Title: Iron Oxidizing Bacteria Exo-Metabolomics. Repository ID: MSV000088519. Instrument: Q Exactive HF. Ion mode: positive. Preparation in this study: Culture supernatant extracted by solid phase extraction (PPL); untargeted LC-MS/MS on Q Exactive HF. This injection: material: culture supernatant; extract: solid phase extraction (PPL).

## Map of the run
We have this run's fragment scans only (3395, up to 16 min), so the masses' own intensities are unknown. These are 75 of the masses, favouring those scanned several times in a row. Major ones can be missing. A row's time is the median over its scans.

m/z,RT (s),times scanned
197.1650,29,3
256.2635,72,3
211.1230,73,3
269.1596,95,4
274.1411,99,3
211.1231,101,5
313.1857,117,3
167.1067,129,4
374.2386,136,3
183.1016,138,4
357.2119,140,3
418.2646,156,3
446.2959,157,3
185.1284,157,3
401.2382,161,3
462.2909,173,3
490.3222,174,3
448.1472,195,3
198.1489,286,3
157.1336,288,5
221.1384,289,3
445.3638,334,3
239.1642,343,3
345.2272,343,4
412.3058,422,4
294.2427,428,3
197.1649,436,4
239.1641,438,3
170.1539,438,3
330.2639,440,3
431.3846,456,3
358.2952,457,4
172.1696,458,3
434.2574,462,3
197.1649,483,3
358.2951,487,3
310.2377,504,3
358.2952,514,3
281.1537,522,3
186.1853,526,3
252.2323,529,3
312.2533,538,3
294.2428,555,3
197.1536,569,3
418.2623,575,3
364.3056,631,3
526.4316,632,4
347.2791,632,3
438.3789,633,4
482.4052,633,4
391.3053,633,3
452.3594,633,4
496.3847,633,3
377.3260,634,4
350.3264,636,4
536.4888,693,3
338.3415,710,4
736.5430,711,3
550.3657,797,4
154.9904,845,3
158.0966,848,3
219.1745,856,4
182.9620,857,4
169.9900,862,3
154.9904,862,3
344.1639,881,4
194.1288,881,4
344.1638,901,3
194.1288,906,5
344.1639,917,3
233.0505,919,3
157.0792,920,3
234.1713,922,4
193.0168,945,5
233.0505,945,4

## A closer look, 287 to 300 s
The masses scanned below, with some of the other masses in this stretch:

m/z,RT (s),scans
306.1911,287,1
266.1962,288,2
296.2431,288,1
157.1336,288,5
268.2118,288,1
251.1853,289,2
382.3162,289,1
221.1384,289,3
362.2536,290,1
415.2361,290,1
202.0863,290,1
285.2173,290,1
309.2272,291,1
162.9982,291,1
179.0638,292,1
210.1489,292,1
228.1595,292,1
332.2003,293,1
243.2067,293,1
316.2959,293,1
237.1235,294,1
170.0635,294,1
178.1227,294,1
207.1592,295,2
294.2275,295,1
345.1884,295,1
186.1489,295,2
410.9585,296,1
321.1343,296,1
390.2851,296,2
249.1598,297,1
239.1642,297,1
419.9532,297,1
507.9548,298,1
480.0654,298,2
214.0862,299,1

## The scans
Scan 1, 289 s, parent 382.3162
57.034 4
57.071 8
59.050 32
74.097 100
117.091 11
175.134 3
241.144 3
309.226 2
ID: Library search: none. Formula: undetermined. Fragments with one fitting formula: 117.091 C6H13O2+, 74.097 C4H12N+.

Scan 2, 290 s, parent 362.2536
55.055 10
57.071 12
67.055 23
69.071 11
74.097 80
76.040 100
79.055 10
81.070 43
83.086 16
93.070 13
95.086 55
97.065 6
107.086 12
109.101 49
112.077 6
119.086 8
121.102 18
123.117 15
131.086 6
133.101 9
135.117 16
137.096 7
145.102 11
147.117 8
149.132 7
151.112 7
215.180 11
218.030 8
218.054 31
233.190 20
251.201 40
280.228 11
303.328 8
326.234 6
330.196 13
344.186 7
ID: Ion C18H36NO6+, likely [M+H]+ of C18H35NO6; structure open. Estimated probability 0.94. Class: Carboxylic acids and derivatives.
Ranked candidates for C18H35NO6 [M+H]+:
- O=C(O)CNC(=O)CCCCCCCC(O)C(O)CCCCCCO (in silico) (16%)
- something else (84%)
Assigned peaks:
- 55.055 C4H7+
- 57.071 C4H9+
- 67.055 C5H7+
- 69.071 C5H9+
- 74.097 C4H12N+
- 76.040 C2H6NO2+
- 79.055 C6H7+
- 81.070 C6H9+
- 83.086 C6H11+
- 93.070 C7H9+
- 95.086 C7H11+
- 97.065 C6H9O+
- 107.086 C8H11+
- 109.101 C8H13+
- 112.077 C6H10NO+
- 119.086 C9H11+
- 121.102 C9H13+
- 123.117 C9H15+
- 131.086 C10H11+
- 133.101 C10H13+
- 135.117 C10H15+
- 137.096 C9H13O+
- 145.102 C11H13+
- 147.117 C11H15+
- 149.132 C11H17+
- 151.112 C10H15O+
- 215.180 C16H23+
- 233.190 C16H25O+
- 251.201 C16H27O2+
- 280.228 C17H30NO2+
- 326.234 C18H32NO4+ loss of 2 H2O

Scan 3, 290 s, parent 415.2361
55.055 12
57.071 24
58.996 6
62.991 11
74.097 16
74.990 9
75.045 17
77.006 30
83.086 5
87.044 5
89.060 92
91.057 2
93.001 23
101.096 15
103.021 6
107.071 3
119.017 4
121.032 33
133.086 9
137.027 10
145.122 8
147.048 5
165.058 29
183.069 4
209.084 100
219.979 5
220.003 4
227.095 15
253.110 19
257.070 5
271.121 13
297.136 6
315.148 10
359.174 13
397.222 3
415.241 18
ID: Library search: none. Formula: undetermined. Precursor loses C4H8 to 359.174. Fragments with one fitting formula: 145.122 C8H17O2+, 133.086 C6H13O3+, 101.096 C6H13O+, 89.060 C4H9O2+, 87.044 C4H7O2+, 75.045 C3H7O2+, 74.097 C4H12N+. Possible markers: 89.060 (polyethylene glycol unit).

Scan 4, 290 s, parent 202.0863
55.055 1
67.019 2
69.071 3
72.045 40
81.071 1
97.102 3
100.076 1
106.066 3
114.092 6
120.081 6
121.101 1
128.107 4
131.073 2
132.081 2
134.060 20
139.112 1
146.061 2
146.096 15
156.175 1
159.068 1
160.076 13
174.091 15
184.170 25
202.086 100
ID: Ion formula probably C12H12NO2+. Estimated probability 0.84.
Assigned peaks:
- 67.019 C4H3O+ loss of C8H9NO
- 72.045 C3H6NO+ loss of C9H6O
- 106.066 C7H8N+ loss of C5H4O2
- 120.081 C8H10N+ loss of C4H2O2
- 132.081 C9H10N+ loss of C3H2O2
- 134.060 C8H8NO+ loss of C4H4O
- 146.061 C9H8NO+ loss of C3H4O
- 146.096 C10H12N+ loss of C2O2
- 160.076 C10H10NO+ loss of C2H2O
- 174.091 C11H12NO+ loss of CO
- 202.086 precursor

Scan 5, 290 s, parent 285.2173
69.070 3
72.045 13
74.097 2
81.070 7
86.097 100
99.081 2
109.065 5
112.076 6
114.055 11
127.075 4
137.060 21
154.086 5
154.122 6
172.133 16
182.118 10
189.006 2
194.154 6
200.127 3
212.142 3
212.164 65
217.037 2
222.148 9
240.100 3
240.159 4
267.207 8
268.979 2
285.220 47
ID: Composition C15H29N2O3+; not identified further. Estimated probability 0.99.
Assigned peaks:
- 72.045 C3H6NO+
- 81.070 C6H9+
- 86.097 C5H12N+ loss of C10H17NO3
- 109.065 C7H9O+ loss of C8H20N2O2
- 112.076 C6H10NO+ loss of C9H19NO2
- 114.055 C5H8NO2+ loss of C10H21NO
- 137.060 C8H9O2+
- 154.086 C8H12NO2+ loss of C7H17NO
- 154.122 C9H16NO+ loss of C6H13NO2
- 172.133 C9H18NO2+ loss of C6H11NO
- 182.118 C10H16NO2+ loss of C5H13NO
- 194.154 C12H20NO+ loss of C3H9NO2
- 212.164 C12H22NO2+ loss of C3H7NO
- 240.159 C13H22NO3+ loss of C2H7N
- 267.207 C15H27N2O2+ loss of H2O
- 285.220 precursor

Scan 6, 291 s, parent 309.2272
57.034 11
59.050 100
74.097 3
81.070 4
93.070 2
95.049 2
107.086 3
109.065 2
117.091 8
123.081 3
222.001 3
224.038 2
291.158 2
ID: Ion C15H33O6+, likely [M+H]+ of C15H32O6; structure open. Estimated probability 0.97.
Ranked candidates for C15H32O6 [M+H]+:
- PPG (5), CC(O)COC(C)COC(C)COC(C)COC(C)CO (28%)
- CC(O)COCC(C)OC(C)COCC(C)OC(C)CO (8%)
- CC(O)COC(C)COCC(C)OCC(C)OCC(C)O (4%)
- OCCCOCCCOCCCOCCCOCCCO (3%)
- something else (57%)
Assigned peaks:
- 57.034 C3H5O+
- 59.050 C3H7O+
- 81.070 C6H9+
- 117.091 C6H13O2+ loss of C9H20O4

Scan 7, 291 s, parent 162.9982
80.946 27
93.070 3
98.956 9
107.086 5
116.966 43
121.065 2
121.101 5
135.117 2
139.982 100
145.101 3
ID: Reads as inorganic or metal-containing ion. Estimated probability 0.80.

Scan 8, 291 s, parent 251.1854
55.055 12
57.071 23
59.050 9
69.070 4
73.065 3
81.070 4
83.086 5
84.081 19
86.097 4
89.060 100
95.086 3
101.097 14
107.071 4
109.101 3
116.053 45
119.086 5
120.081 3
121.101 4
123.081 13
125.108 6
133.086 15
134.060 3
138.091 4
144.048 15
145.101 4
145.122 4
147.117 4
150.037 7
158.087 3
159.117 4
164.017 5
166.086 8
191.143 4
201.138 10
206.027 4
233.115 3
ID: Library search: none. Formula: undetermined. Fragments with one fitting formula: 133.086 C6H13O3+, 125.108 C7H13N2+, 101.097 C6H13O+, 89.060 C4H9O2+, 84.081 C5H10N+. Possible markers: 133.086 (polyethylene glycol unit), 89.060 (polyethylene glycol unit), 84.081 (lysine or pipecolate immonium).

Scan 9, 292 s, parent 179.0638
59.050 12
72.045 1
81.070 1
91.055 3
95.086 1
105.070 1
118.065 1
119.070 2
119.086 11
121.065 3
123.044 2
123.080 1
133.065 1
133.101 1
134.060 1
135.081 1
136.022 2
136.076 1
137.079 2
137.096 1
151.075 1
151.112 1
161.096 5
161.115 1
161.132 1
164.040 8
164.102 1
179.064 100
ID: Ion formula probably C9H11N2S+. The call may need more than this one scan.

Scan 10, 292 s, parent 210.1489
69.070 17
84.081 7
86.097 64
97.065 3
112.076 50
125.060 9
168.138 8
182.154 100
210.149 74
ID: Composition C12H20NO2+; not identified further. Estimated probability 1.00.
Assigned peaks:
- 69.070 C5H9+ loss of C7H11NO2
- 84.081 C5H10N+ loss of C7H10O2
- 86.097 C5H12N+ loss of C7H8O2
- 112.076 C6H10NO+ loss of C6H10O
- 125.060 C7H9O2+ loss of C5H11N
- 168.138 C10H18NO+ loss of C2H2O
- 182.154 C11H20NO+ loss of CO
- 210.149 precursor

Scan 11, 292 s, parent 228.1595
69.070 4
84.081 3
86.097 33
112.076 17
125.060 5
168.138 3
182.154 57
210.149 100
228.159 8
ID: Ion C12H22NO3+, likely [M+H]+ of C12H21NO3; structure open. Estimated probability 0.86.
Assigned peaks:
- 86.097 C5H12N+ loss of C7H10O3
- 112.076 C6H10NO+ loss of C6H12O2
- 125.060 C7H9O2+ loss of C5H13NO
- 182.154 C11H20NO+ loss of CH2O2
- 210.149 C12H20NO2+ loss of H2O
- 228.159 precursor

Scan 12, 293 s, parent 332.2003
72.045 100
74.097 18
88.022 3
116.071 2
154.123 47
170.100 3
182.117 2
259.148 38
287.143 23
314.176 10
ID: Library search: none. Candidate ion formulas, none certain: C15H30N3O3S+ 0.79. The first would be C15H29N3O3S as [M+H]+. Assuming C15H30N3O3S+: fragment formulas: 287.143 C13H23N2O3S+, 259.148 C12H23N2O2S+, 154.123 C9H16NO+, 74.097 C4H12N+, 72.045 C3H6NO+. Precursor loses C2H7N to 287.143.

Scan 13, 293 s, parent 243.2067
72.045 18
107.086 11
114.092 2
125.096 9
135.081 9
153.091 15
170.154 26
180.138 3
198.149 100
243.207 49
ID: Ion C13H27N2O2+, likely [M+H]+ of C13H26N2O2; structure open. Estimated probability 0.96.
Ranked candidates for C13H26N2O2 [M+H]+:
- N,N,N',N'-tetramethylnonanediamide, CN(C)C(=O)CCCCCCCC(=O)N(C)C (41%)
- something else (59%)
Assigned peaks:
- 72.045 C3H6NO+ loss of C10H21NO
- 107.086 C8H11+
- 125.096 C8H13O+ loss of C5H14N2O
- 170.154 C10H20NO+ loss of C3H7NO
- 198.149 C11H20NO2+ loss of C2H7N
- 243.207 precursor

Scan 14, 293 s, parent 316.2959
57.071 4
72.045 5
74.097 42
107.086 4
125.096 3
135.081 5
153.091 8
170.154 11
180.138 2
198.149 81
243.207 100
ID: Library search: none. Candidate ion formulas, none certain: C17H38N3O2+ 0.59. The first would be C17H37N3O2 as [M+H]+. Assuming C17H38N3O2+: fragment formulas: 243.207 C13H27N2O2+, 170.154 C10H20NO+, 153.091 C9H13O2+, 135.081 C9H11O+, 107.086 C8H11+, 74.097 C4H12N+, 72.045 C3H6NO+.

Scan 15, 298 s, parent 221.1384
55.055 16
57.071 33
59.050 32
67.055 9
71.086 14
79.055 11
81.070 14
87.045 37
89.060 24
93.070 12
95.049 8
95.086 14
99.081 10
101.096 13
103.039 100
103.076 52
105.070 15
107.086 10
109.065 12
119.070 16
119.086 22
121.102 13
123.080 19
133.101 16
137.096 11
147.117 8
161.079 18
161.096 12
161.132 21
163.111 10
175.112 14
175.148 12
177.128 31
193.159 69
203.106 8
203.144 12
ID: Ion C10H21O5+, likely [M+H]+ of C10H20O5; structure open. Estimated probability 0.87.
Assigned peaks:
- 55.055 C4H7+ loss of C6H14O5
- 57.071 C4H9+ loss of C6H12O5
- 59.050 C3H7O+ loss of C7H14O4
- 67.055 C5H7+
- 71.086 C5H11+ loss of C5H10O5
- 79.055 C6H7+
- 81.070 C6H9+
- 87.045 C4H7O2+ loss of C6H14O3
- 89.060 C4H9O2+ loss of C6H12O3
- 93.070 C7H9+
- 95.049 C6H7O+
- 95.086 C7H11+
- 99.081 C6H11O+ loss of C4H10O4
- 101.096 C6H13O+ loss of C4H8O4
- 103.039 C4H7O3+ loss of C6H14O2
- 103.076 C5H11O2+ loss of C5H10O3
- 105.070 C8H9+
- 107.086 C8H11+
- 109.065 C7H9O+
- 119.070 C5H11O3+ loss of C5H10O2
- 119.086 C9H11+
- 121.102 C9H13+
- 123.080 C8H11O+
- 137.096 C9H13O+

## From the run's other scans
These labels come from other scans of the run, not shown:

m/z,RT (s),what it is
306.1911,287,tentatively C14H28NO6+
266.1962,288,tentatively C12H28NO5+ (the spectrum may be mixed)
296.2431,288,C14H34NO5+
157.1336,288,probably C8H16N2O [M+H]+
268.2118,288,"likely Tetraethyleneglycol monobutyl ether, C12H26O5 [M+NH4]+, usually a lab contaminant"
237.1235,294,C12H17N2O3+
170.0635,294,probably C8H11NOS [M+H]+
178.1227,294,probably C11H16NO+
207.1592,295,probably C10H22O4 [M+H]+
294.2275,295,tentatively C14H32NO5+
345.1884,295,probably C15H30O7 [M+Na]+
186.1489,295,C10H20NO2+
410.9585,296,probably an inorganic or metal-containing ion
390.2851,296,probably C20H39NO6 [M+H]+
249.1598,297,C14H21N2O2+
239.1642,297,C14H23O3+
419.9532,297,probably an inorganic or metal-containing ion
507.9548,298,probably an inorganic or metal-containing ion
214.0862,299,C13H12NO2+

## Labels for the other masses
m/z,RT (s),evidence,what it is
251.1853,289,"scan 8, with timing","probably [M+H]+ of the molecule that gives 268.2118 (likely Tetraethyleneglycol monobutyl ether), usually a lab contaminant"
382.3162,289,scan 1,not assigned
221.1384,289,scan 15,probably C10H20O5 [M+H]+
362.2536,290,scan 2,probably C18H35NO6 [M+H]+
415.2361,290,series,"likely an ethoxylated polymer, one of a series with steps of C2H4O"
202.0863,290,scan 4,tentatively C12H12NO2+
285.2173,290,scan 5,C15H29N2O3+
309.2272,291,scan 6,probably C15H32O6 [M+H]+
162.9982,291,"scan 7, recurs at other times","probably an inorganic or metal-containing ion (perhaps background, or a peak's tail)"
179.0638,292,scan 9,tentatively C9H11N2S+
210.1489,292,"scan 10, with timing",probably [M+H-H2O]+ of the molecule that gives 228.1595 (C12H21NO3)
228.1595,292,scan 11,probably C12H21NO3 [M+H]+
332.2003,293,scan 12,not assigned
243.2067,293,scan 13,probably C13H26N2O2 [M+H]+
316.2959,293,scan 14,not assigned
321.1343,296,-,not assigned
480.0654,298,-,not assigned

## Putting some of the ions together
- At 288 s, 2 masses probably come from one molecule, likely Tetraethyleneglycol monobutyl ether (C12H26O5), usually a lab contaminant: 268.2118 [M+NH4]+ and 251.1853 [M+H]+.
- At 292 s, 2 masses probably come from one molecule, C12H21NO3: 228.1595 [M+H]+ and 210.1489 [M+H-H2O]+.